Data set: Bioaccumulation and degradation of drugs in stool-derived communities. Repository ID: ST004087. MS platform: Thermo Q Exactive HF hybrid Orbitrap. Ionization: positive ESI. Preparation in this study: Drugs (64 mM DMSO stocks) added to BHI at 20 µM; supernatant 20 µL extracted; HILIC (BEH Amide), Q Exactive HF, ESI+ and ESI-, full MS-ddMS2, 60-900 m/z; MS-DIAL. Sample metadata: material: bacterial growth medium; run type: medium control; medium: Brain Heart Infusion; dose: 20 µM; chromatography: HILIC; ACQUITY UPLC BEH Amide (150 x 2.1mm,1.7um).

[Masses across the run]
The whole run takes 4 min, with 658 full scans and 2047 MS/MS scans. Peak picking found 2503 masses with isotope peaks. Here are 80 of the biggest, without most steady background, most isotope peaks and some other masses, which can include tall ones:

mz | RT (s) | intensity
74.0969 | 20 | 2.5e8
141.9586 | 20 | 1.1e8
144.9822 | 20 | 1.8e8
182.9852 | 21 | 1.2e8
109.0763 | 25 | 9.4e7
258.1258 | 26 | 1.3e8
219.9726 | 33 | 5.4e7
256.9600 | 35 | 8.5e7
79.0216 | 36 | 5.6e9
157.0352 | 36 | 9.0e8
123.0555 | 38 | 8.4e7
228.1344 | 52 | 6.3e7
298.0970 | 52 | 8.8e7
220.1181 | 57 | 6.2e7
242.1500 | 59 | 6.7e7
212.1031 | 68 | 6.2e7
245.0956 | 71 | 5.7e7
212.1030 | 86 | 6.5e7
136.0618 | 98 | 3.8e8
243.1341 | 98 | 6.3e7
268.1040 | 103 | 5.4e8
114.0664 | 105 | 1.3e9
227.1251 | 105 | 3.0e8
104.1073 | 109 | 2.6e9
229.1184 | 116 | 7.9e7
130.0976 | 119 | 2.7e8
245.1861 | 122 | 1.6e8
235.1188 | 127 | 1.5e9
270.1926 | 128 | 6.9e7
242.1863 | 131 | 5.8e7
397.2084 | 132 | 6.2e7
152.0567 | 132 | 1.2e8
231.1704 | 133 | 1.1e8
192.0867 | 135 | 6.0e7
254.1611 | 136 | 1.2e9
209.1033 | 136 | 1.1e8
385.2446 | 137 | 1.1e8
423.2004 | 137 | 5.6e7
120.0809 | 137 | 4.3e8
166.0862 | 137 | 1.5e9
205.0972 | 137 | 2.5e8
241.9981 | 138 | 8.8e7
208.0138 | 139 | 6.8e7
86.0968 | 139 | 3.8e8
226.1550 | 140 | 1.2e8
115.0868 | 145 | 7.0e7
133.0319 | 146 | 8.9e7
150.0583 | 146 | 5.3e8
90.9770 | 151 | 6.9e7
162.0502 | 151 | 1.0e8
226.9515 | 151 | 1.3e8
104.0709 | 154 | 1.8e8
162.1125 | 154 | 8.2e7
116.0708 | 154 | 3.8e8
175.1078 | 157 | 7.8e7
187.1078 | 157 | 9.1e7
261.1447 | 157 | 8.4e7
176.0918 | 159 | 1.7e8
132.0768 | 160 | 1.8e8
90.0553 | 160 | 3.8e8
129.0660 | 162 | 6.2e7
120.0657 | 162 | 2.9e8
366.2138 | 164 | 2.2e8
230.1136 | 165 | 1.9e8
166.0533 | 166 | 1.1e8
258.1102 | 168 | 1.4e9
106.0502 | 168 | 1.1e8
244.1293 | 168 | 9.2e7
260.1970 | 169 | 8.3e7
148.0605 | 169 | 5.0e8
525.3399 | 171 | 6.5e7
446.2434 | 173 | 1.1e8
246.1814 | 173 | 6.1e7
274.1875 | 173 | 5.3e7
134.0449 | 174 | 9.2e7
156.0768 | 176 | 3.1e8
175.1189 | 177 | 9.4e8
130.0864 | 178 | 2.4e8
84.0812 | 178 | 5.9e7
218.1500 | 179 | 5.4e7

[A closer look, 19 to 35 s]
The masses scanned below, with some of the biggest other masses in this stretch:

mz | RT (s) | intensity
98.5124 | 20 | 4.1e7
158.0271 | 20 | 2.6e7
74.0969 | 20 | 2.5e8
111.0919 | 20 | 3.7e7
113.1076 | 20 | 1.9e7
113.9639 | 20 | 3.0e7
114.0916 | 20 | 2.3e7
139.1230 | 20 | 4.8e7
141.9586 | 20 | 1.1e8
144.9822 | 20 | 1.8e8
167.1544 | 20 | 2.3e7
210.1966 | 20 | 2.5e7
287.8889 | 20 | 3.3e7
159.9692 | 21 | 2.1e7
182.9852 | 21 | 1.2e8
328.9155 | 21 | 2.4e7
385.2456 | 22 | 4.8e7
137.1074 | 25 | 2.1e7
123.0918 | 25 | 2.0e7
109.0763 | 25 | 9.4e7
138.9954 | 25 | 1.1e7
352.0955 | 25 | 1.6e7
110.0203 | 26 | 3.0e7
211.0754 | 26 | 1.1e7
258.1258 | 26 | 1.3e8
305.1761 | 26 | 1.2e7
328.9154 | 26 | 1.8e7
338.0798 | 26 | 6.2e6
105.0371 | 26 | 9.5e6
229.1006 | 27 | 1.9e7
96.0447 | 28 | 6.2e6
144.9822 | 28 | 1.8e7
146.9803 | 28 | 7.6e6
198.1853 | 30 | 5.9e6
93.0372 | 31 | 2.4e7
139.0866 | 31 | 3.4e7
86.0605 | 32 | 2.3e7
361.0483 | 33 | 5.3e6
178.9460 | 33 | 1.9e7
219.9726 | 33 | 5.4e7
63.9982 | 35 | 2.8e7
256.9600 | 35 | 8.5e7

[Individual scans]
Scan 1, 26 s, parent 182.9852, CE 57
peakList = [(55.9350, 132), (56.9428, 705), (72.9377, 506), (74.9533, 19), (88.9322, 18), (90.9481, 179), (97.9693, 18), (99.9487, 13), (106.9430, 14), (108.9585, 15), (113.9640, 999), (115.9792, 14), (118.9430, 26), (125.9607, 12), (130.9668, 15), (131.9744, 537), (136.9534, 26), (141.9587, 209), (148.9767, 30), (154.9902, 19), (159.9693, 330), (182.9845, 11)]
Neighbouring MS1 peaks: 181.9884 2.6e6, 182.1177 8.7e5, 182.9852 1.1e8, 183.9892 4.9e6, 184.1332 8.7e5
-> Likely inorganic or metal-containing ion.

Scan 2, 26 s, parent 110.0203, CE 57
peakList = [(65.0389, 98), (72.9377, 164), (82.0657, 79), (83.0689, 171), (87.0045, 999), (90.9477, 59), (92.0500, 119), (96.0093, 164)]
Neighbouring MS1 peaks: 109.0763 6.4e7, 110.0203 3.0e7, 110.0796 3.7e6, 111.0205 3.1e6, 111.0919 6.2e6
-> Likely inorganic or metal-containing ion. This scan alone may not settle the call.

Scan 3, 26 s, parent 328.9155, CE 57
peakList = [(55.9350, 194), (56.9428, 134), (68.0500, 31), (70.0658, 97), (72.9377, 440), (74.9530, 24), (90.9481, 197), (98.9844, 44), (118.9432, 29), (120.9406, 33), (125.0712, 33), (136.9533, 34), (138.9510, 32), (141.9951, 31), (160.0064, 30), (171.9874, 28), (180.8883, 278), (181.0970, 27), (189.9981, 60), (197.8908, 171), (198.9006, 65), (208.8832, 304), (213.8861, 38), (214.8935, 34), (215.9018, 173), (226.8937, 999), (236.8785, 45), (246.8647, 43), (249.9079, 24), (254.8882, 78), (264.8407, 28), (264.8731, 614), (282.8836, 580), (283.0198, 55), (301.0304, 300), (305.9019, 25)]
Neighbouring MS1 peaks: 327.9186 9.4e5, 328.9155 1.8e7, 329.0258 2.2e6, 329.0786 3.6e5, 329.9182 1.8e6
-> Likely inorganic or metal-containing ion.

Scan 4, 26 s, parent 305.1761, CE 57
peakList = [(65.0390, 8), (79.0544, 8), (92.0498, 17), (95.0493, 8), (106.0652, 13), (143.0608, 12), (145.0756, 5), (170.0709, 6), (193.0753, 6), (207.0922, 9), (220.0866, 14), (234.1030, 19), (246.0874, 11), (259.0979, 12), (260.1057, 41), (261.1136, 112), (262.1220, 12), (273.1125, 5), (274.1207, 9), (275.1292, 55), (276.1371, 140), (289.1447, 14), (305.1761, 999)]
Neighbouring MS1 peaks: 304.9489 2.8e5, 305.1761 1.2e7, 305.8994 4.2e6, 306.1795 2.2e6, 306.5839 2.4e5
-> Likely formula C19H20N4 ([M+H]+, ion C19H21N4+). Class: Benzimidazoles.
Peak assignments:
  m/z 65.0390 C5H5+
  m/z 79.0544 C6H7+
  m/z 92.0498 C6H6N+
  m/z 106.0652 C7H8N+ loss of C12H13N3
  m/z 143.0608 C9H7N2+ loss of C10H14N2
  m/z 170.0709 C10H8N3+ loss of C9H13N
  m/z 207.0922 C14H11N2+ loss of C5H10N2
  m/z 220.0866 C14H10N3+ loss of C5H11N
  m/z 234.1030 C15H12N3+ loss of C4H9N
  m/z 261.1136 C16H13N4+ loss of C3H8
  m/z 275.1292 C17H15N4+ loss of C2H6
  m/z 276.1371 C17H16N4+•
  m/z 289.1447 C18H17N4+ loss of CH4
  m/z 305.1761 C19H21N4+ precursor
Possible structures for C19H20N4 [M+H]+ (probability):
  49% CCCc1nc2c(C)cc(-c3nc4ccccc4n3C)cc2[nH]1
  3% 5-(1H-benzimidazol-2-yl)-1,4-dimethyl-2-propylbenzimidazole, CCCc1nc2c(C)c(-c3nc4ccccc4[nH]3)ccc2n1C
  48% not listed

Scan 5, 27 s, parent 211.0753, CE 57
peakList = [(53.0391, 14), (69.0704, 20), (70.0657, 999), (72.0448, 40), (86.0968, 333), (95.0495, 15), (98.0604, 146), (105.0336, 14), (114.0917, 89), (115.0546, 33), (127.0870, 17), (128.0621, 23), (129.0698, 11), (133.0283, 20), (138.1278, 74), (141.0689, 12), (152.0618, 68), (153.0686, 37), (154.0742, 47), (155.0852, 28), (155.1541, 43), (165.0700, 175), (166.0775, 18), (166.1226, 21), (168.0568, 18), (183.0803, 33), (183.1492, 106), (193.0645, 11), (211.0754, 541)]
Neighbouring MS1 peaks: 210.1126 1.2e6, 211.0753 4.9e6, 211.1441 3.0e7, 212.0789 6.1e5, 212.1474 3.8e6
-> Fragments with one fitting formula: 114.0917 C6H12NO+, 86.0968 C5H12N+, 70.0657 C4H8N+. The spectrum may be mixed.

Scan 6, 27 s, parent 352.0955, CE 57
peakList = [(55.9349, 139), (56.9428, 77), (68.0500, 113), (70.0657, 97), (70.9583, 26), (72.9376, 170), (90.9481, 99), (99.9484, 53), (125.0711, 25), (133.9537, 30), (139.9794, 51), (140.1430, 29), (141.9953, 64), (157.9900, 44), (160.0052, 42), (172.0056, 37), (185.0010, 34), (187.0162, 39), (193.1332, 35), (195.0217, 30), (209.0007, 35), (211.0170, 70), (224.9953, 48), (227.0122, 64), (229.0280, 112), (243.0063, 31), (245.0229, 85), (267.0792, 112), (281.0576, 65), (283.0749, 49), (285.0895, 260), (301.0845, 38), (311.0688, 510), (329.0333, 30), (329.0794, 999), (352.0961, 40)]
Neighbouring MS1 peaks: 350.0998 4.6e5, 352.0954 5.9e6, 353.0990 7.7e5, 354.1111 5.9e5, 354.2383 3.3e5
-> Probably not a sample metabolite as such: iron adduct ion, FeC14H22N3O4+.

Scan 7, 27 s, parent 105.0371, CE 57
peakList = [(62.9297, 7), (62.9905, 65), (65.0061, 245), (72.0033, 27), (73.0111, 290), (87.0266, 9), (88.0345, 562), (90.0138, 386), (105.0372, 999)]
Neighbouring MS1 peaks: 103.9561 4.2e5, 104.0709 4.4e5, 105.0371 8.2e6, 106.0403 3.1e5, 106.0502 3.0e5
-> Likely formula C4H8OS ([M+H]+, ion C4H9OS+).
Peak assignments:
  m/z 62.9905 CH3OS+ loss of C3H6
  m/z 65.0061 CH5OS+ loss of C3H4
  m/z 73.0111 C3H5S+ loss of CH4O
  m/z 105.0372 C4H9OS+ precursor

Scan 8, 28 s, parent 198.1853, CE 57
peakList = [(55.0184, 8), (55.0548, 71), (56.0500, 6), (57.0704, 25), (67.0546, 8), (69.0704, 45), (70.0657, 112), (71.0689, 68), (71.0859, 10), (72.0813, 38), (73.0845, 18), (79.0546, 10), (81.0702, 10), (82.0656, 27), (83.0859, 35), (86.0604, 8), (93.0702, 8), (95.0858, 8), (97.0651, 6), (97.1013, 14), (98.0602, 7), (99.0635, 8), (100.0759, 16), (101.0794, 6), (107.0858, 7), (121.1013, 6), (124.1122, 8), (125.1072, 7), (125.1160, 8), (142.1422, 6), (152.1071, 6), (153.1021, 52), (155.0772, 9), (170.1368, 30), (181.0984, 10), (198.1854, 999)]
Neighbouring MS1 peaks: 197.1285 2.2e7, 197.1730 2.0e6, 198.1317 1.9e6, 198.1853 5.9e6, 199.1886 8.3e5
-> Tentatively Azacyclotridecan-2-one, O=C1CCCCCCCCCCCN1 (C12H23NO, [M+H]+).
Peak assignments:
  m/z 55.0184 C3H3O+ loss of C9H21N
  m/z 55.0548 C4H7+ loss of C8H17NO
  m/z 56.0500 C3H6N+ loss of C9H18O
  m/z 57.0704 C4H9+ loss of C8H15NO
  m/z 67.0546 C5H7+ loss of C7H17NO
  m/z 69.0704 C5H9+ loss of C7H15NO
  m/z 70.0657 C4H8N+ loss of C8H16O
  m/z 71.0859 C5H11+ loss of C7H13NO
  m/z 72.0813 C4H10N+ loss of C8H14O
  m/z 79.0546 C6H7+
  m/z 81.0702 C6H9+ loss of C6H15NO
  m/z 82.0656 C5H8N+ loss of C7H16O
  m/z 83.0859 C6H11+ loss of C6H13NO
  m/z 86.0604 C4H8NO+ loss of C8H16
  m/z 93.0702 C7H9+
  m/z 95.0858 C7H11+ loss of C5H13NO
  m/z 97.0651 C6H9O+ loss of C6H15N
  m/z 97.1013 C7H13+ loss of C5H11NO
  m/z 98.0602 C5H8NO+ loss of C7H16
  m/z 100.0759 C5H10NO+ loss of C7H14
  m/z 107.0858 C8H11+
  m/z 121.1013 C9H13+
  m/z 124.1122 C8H14N+ loss of C4H10O
  m/z 198.1854 C12H24NO+ precursor
Possible structures (probability):
  60% Azacyclotridecan-2-one, O=C1CCCCCCCCCCCN1 as [M+H]+
  3% 5-aminododecanoic acid, CCCCCCCC(N)CCCC(=O)O as [M+H-H2O]+
  37% not listed

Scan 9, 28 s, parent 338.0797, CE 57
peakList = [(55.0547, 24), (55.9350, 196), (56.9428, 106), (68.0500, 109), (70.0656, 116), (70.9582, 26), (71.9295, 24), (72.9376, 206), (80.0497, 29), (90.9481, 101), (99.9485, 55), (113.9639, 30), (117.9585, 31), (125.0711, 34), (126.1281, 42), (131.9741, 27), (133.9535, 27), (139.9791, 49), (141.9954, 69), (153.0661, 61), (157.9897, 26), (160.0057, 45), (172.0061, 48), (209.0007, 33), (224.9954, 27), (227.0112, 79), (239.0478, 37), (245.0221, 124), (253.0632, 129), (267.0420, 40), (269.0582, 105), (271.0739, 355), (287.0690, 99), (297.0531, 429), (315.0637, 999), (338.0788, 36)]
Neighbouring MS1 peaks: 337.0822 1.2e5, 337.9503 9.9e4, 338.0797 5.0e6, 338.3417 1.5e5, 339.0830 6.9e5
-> Probably not a sample metabolite as such: iron adduct ion, FeC13H20N3O4+.

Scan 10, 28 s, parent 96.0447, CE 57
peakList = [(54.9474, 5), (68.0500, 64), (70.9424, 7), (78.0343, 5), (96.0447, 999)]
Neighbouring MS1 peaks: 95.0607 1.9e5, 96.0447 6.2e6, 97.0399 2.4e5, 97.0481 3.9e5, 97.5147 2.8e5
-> Tentatively 3-hydroxypyridine, Oc1cccnc1 (C5H5NO, [M+H]+).
Peak assignments:
  m/z 68.0500 C4H6N+ loss of CO
  m/z 78.0343 C5H4N+ loss of H2O
  m/z 96.0447 C5H6NO+ precursor
Possible structures for C5H5NO [M+H]+ (probability):
  52% 3-hydroxypyridine, Oc1cccnc1
  10% 4-Pyridinol, O=c1cc[nH]cc1
  38% not listed

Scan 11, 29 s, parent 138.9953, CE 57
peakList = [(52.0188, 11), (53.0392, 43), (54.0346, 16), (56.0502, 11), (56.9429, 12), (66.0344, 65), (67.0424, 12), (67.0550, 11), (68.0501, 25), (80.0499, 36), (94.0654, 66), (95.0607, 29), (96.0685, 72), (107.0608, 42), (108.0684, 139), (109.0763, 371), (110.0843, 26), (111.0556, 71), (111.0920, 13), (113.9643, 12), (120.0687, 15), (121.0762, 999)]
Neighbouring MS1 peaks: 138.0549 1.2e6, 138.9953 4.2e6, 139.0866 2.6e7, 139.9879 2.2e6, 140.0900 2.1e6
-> Not annotated. The spectrum may be mixed.

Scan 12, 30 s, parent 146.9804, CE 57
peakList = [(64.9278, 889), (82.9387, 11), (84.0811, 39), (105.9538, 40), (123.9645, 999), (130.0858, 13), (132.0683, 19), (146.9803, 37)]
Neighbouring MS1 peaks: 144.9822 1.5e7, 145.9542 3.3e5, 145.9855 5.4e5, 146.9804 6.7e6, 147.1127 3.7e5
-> Likely inorganic or metal-containing ion.

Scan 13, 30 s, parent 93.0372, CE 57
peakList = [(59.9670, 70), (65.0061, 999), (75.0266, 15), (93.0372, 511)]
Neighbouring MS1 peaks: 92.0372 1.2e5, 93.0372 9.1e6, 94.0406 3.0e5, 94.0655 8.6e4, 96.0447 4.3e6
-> Tentatively 1-methylsulfinylethane, CCS(C)=O (C3H8OS, [M+H]+).
Peak assignments:
  m/z 65.0061 CH5OS+ loss of C2H4
  m/z 93.0372 C3H9OS+ precursor
Possible structures for C3H8OS [M+H]+ (probability):
  51% 1-methylsulfinylethane, CCS(C)=O
  49% not listed

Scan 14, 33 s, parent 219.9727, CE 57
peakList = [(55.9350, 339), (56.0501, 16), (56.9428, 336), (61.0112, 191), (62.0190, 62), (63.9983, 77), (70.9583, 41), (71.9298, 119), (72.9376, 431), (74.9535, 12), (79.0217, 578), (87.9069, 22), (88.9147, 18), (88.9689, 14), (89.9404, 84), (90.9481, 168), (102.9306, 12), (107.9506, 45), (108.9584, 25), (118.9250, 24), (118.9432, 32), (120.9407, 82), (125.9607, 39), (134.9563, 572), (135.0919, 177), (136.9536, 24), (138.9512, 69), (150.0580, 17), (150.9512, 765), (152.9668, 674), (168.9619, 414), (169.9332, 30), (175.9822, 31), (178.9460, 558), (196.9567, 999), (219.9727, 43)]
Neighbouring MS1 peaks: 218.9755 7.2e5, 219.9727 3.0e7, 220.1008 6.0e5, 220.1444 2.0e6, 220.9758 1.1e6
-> Likely inorganic or metal-containing ion.

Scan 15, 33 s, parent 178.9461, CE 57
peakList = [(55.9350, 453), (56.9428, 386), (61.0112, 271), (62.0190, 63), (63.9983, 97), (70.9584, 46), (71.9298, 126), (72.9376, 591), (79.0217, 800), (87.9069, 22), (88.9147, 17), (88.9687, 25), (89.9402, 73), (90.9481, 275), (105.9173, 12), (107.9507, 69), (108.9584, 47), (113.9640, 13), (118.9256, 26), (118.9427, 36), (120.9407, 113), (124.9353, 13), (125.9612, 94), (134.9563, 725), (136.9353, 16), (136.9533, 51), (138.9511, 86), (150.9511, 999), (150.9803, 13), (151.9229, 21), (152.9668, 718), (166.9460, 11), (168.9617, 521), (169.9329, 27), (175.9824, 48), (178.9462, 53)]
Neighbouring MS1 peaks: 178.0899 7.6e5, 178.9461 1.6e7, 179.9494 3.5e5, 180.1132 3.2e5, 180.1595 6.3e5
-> Likely inorganic or metal-containing ion.

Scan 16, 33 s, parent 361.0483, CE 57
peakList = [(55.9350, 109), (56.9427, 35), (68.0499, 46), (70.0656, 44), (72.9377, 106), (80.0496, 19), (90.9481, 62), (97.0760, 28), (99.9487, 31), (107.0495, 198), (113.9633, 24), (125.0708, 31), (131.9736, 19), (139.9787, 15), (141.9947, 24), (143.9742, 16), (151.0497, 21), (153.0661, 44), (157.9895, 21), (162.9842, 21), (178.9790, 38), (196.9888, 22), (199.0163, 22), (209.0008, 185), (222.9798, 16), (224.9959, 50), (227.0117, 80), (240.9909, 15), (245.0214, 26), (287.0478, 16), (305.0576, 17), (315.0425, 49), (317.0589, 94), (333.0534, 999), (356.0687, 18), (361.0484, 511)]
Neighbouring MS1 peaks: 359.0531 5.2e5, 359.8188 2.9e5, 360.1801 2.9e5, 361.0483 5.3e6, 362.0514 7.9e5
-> Probably not a sample metabolite as such: iron adduct ion, FeC15H17N2O5+.

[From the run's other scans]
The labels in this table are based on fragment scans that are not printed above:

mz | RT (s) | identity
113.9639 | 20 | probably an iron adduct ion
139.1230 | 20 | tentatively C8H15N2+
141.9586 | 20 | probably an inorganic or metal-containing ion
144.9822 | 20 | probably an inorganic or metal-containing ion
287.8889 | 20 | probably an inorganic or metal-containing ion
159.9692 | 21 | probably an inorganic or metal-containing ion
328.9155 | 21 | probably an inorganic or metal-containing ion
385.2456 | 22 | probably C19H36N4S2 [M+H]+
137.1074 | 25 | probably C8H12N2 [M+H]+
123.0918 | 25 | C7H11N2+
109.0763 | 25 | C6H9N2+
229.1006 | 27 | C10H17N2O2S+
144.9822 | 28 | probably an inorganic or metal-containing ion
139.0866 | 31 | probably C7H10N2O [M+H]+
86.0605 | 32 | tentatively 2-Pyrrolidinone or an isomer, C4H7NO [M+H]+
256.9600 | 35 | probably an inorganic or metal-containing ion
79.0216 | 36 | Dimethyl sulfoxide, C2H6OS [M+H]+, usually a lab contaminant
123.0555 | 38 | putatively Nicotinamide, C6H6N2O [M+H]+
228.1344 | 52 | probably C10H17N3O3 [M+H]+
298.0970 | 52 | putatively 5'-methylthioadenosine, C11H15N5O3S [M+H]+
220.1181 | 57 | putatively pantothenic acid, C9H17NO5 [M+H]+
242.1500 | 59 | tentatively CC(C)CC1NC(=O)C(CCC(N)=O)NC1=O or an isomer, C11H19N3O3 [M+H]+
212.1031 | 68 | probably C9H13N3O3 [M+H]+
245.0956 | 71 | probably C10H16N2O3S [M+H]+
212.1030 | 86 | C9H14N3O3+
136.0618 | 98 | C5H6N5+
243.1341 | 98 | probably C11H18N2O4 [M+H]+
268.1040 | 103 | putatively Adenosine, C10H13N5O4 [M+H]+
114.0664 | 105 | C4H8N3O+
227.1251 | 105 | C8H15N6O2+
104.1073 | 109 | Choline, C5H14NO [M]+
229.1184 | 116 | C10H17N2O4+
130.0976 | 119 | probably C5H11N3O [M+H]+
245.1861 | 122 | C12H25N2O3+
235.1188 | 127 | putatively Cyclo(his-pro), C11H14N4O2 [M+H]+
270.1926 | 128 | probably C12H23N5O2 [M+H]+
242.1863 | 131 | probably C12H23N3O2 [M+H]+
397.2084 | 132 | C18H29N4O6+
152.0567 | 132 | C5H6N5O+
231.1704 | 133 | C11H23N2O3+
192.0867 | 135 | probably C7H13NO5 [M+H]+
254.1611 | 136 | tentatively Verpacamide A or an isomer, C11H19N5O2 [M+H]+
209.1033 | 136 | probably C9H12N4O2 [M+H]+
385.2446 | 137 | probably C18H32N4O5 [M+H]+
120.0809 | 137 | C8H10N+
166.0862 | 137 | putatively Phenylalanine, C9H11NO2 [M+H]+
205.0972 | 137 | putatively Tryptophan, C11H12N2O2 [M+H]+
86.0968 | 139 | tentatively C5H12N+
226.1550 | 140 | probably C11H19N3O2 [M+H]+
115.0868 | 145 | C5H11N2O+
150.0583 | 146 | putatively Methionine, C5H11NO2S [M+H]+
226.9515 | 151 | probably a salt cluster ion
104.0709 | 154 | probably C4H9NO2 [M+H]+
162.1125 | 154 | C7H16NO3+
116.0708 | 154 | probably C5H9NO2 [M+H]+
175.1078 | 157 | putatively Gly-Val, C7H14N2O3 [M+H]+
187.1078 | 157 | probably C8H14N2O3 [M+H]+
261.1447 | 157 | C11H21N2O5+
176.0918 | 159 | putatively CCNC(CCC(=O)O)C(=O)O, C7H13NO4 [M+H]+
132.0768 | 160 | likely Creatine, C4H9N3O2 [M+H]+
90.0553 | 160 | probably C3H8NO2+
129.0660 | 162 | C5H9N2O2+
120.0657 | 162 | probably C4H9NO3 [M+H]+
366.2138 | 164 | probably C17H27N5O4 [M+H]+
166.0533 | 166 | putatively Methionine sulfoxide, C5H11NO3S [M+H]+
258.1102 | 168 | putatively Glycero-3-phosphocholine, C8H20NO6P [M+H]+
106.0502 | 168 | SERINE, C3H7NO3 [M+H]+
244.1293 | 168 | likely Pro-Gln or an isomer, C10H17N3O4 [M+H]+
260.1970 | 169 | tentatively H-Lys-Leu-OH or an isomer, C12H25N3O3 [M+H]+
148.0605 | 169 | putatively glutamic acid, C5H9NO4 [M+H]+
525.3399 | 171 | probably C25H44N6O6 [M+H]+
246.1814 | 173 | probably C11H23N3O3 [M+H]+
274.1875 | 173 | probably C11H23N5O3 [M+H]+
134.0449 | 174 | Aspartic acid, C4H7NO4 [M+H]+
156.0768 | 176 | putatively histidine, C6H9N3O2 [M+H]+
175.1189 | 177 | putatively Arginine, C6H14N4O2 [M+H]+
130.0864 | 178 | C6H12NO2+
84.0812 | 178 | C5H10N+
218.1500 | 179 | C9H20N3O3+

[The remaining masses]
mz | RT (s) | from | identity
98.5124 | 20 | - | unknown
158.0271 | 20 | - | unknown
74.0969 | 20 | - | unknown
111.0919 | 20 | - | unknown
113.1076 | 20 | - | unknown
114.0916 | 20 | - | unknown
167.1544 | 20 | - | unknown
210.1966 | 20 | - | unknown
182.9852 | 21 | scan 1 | probably an inorganic or metal-containing ion
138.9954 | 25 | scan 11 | unknown
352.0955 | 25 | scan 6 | probably an iron adduct ion
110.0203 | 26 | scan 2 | probably an inorganic or metal-containing ion
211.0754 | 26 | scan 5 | unknown
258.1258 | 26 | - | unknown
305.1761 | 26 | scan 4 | probably C19H20N4 [M+H]+
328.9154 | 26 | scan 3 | probably an inorganic or metal-containing ion
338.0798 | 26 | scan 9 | probably an iron adduct ion
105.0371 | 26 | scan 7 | probably C4H8OS [M+H]+
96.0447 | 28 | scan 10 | tentatively 3-hydroxypyridine, C5H5NO [M+H]+
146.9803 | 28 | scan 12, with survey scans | probably an isotope peak of 144.9822
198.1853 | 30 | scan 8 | tentatively Azacyclotridecan-2-one, C12H23NO [M+H]+, usually a lab contaminant
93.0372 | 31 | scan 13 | tentatively 1-methylsulfinylethane, C3H8OS [M+H]+
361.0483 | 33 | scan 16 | probably an iron adduct ion
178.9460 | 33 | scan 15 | probably an inorganic or metal-containing ion
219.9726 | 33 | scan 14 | probably an inorganic or metal-containing ion
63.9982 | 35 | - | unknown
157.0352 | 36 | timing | probably [2M+H]+ of the molecule that gives 79.0216 (Dimethyl sulfoxide), usually a lab contaminant
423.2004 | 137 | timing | probably [M+K]+ of the molecule that gives 385.2446 (C18H32N4O5)
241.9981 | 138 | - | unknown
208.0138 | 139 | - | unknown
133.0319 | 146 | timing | probably [M+H-NH3]+ of the molecule that gives 150.0583 (putatively Methionine)
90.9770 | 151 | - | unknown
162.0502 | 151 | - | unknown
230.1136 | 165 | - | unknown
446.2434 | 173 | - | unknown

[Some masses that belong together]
- At 36 s, 2 masses probably come from one molecule, Dimethyl sulfoxide (C2H6OS), usually a lab contaminant: 79.0216 [M+H]+ and 157.0352 [2M+H]+.
- At 137 s, 2 masses probably come from one molecule, C18H32N4O5: 385.2446 [M+H]+ and 423.2004 [M+K]+.
- At 146 s, 2 masses probably come from one molecule, putatively Methionine (C5H11NO2S): 150.0583 [M+H]+ and 133.0319 [M+H-NH3]+.